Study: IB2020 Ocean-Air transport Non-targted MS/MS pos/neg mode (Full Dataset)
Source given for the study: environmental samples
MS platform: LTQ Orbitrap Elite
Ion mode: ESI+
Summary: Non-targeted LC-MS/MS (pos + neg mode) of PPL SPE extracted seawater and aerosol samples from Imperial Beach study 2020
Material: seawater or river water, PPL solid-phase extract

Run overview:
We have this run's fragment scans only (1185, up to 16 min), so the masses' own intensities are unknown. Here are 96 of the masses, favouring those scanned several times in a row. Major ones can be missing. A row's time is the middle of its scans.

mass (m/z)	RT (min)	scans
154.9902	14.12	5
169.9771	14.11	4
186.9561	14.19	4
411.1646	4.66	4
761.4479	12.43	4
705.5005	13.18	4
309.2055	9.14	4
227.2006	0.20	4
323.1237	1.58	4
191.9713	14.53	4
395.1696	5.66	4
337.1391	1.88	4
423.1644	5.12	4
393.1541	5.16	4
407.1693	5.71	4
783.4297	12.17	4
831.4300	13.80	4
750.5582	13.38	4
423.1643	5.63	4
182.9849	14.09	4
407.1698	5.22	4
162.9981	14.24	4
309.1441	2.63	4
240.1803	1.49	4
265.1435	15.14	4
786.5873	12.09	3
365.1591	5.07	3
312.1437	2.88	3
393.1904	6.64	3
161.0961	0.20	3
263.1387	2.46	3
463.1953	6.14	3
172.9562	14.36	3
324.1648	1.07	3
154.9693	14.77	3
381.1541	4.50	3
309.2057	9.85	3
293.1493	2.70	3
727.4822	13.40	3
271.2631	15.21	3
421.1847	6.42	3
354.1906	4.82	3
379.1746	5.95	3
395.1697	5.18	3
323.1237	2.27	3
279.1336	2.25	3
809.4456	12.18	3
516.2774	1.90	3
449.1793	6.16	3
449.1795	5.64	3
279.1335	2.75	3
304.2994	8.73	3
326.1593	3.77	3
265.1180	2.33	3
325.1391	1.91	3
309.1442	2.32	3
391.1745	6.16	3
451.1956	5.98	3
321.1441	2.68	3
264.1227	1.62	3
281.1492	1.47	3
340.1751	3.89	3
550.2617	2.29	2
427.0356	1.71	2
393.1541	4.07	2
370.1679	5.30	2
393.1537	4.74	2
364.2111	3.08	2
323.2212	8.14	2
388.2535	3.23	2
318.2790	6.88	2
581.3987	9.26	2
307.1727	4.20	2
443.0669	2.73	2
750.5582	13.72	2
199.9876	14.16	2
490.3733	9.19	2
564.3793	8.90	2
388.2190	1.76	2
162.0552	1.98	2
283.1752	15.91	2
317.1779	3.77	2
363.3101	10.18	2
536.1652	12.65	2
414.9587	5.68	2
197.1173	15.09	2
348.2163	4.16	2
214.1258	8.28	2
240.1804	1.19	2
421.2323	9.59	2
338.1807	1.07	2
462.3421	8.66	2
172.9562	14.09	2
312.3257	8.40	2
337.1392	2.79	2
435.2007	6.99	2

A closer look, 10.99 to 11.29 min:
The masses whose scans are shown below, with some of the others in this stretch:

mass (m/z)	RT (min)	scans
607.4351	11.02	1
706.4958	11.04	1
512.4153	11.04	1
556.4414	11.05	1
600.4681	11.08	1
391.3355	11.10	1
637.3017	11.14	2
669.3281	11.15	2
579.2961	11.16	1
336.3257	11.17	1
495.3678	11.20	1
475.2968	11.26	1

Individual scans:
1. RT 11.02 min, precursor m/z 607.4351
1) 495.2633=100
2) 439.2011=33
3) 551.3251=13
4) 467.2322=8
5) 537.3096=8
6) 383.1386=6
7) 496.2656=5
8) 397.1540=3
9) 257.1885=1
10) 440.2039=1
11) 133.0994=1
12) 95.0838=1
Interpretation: Best ion formula, uncertain: C39H59O5+. A better scan would help confirm this. Much of the strong signal is not assigned to this ion.

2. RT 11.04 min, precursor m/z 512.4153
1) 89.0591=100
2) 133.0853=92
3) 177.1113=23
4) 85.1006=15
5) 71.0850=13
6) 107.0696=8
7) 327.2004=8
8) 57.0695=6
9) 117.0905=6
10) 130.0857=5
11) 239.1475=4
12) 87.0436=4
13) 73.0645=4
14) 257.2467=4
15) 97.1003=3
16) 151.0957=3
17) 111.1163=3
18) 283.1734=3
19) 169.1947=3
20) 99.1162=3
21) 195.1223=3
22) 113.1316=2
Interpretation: [M+NH4]+ of C26H54O8; a weak lead is Dodecylheptaglycol, CCCCCCCCCCCCOCCOCCOCCOCCOCCOCCOCCO or something close to it. Confidence 0.69. Likely class: Organooxygen compounds.
Peak assignments: m/z 327.2004 C14H31O8+; m/z 177.1113 C8H17O4+; m/z 133.0853 C6H13O3+; m/z 117.0905 C6H13O2+; m/z 107.0696 C4H11O3+; m/z 89.0591 C4H9O2+; m/z 85.1006 C6H13+; m/z 71.0850 C5H11+; m/z 57.0695 C4H9+

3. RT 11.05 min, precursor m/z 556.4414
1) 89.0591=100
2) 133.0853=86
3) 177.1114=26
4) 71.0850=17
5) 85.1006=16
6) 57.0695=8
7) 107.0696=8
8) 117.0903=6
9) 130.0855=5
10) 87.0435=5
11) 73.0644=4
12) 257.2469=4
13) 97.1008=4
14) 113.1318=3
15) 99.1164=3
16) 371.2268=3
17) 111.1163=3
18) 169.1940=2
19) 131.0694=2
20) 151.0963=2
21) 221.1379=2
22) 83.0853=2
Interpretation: [M+NH4]+ of C28H58O9; a weak lead is Octaethylene glycol monododecyl ether, CCCCCCCCCCCCOCCOCCOCCOCCOCCOCCOCCOCCO or something close to it. Confidence 0.57. Likely class: Organooxygen compounds.
Peak assignments: m/z 177.1114 C8H17O4+; m/z 133.0853 C6H13O3+; m/z 117.0903 C6H13O2+; m/z 107.0696 C4H11O3+; m/z 89.0591 C4H9O2+; m/z 87.0435 C4H7O2+; m/z 85.1006 C6H13+; m/z 73.0644 C4H9O+; m/z 71.0850 C5H11+; m/z 57.0695 C4H9+

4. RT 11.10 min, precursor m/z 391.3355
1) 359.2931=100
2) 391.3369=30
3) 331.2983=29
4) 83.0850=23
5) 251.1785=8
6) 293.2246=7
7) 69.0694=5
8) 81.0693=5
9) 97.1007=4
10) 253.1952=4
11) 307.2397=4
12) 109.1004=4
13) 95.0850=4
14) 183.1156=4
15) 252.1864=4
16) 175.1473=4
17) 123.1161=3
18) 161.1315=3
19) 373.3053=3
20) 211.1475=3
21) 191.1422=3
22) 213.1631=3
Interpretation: Best ion formula, uncertain: C29H43+. Much of the strong signal is not assigned to this ion.

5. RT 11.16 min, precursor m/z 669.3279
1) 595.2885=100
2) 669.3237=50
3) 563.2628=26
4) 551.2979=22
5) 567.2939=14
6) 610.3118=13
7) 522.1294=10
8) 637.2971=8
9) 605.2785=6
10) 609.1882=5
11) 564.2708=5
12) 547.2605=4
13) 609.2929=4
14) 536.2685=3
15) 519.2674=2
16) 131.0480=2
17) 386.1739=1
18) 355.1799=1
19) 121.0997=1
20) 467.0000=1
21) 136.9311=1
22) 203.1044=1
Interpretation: Ion C38H45N4O7+, likely [M+H]+ of C38H44N4O7; structure open. Confidence 0.94. Likely class: Tetrapyrroles and derivatives.
Structure candidates for C38H44N4O7 [M+H]+, most likely first: CCc1c(C)c2[nH]c1=Cc1[nH]c3c(c1C)C(=O)C(C)(C(=O)OC)C3=C1NC(=Cc3[nH]c(c(CC(=O)OC)c3C)C=2)C(C)C1CCC(=O)OC: 0.23; something else: 0.77
Peak assignments: m/z 669.3237 C38H45N4O7+ (precursor); m/z 637.2971 C37H41N4O6+ loss of CH4O; m/z 595.2885 C35H39N4O5+ loss of C3H6O2; m/z 567.2939 C34H39N4O4+; m/z 564.2708 C36H38NO5+; m/z 563.2628 C34H35N4O4+

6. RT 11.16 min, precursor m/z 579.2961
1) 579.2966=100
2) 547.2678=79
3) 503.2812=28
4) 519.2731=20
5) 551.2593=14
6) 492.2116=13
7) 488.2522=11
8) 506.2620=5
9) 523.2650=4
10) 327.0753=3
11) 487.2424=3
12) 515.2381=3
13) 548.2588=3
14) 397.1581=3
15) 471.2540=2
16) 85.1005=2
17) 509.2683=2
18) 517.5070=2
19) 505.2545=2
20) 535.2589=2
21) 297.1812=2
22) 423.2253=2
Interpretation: Best ion formula, uncertain: C35H39N4O4+. Confidence 0.70. Likely class: Tetrapyrroles and derivatives.
Structure candidates for C35H38N4O4 [M+H]+, most likely first: C=Cc1c2[nH]c(c1C)C=C1NC(=C3c4[nH]c(c(C)c4C(=O)C3C(=O)OC)C=c3[nH]c(c(C)c3CC)=C2)C(CCC=O)C1C: 0.18; C=Cc1c2[nH]c(c1C)C=C1NC(=C3c4[nH]c(c(C)c4C(=O)C3C(=O)OC)C=c3[nH]c(c(C=O)c3CC)=C2)C(CCC)C1C: 0.13; C=Cc1c(C)c2cc3nc(cc4nc(cc5[nH]c(cc1[nH]2)c(C)c5CC)C(C)=C4CCC(=O)OC)C(CCC(=O)O)=C3C: 0.05; CCc1c(C)c2cc3[nH]c(cc4nc(c5c6nc(cc1[nH]2)C(C)=C6CC5)C(CCC(=O)OC)C4C)c(C)c3C=CC(=O)O: 0.03; something else: 0.61
Peak assignments: m/z 579.2966 C35H39N4O4+ (precursor); m/z 547.2678 C34H35N4O3+ loss of CH4O; m/z 519.2731 C33H35N4O2+ loss of C2H4O2; m/z 492.2116 C30H28N4O3+•; m/z 488.2522 C29H34N3O4+ loss of C6H5N; m/z 327.0753 C20H11N2O3+

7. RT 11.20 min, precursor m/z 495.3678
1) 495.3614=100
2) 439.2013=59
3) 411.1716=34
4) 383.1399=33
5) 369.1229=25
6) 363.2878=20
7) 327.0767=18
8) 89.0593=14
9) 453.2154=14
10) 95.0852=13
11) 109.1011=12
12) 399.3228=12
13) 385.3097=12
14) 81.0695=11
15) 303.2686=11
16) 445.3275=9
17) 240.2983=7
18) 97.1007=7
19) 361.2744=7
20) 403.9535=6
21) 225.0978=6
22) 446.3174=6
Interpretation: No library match. No confident formula. Low-mass fragments fit 109.1011 C8H13+, 97.1007 C7H13+, 95.0852 C7H11+, 89.0593 C4H9O2+, 81.0695 C6H9+.

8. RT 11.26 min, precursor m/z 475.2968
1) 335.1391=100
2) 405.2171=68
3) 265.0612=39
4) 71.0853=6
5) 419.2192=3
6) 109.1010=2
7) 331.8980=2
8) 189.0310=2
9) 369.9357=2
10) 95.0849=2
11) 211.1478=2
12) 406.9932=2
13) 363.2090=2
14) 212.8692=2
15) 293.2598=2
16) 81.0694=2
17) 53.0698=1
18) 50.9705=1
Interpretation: Best ion formula, uncertain: C28H44O4P+. Confidence 0.85. Likely class: Organic phosphoric acids and derivatives.
Peak assignments: m/z 405.2171 C23H34O4P+ loss of C5H10; m/z 335.1391 C18H24O4P+; m/z 265.0612 C13H14O4P+; m/z 71.0853 C5H11+

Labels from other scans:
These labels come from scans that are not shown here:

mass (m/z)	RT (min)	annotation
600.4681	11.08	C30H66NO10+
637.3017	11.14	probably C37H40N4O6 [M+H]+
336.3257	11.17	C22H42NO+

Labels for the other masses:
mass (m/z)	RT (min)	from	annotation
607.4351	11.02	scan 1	tentatively C39H59O5+ (the spectrum may be mixed)
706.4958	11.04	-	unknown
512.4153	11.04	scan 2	tentatively Dodecylheptaglycol or an isomer, C26H54O8 [M+NH4]+, usually a lab contaminant
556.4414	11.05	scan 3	tentatively Octaethylene glycol monododecyl ether or an isomer, C28H58O9 [M+NH4]+, usually a lab contaminant
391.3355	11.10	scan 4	tentatively C29H43+ (the spectrum may be mixed)
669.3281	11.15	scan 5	probably C38H44N4O7 [M+H]+
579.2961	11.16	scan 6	tentatively C35H39N4O4+
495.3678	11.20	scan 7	unknown
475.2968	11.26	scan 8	tentatively C28H44O4P+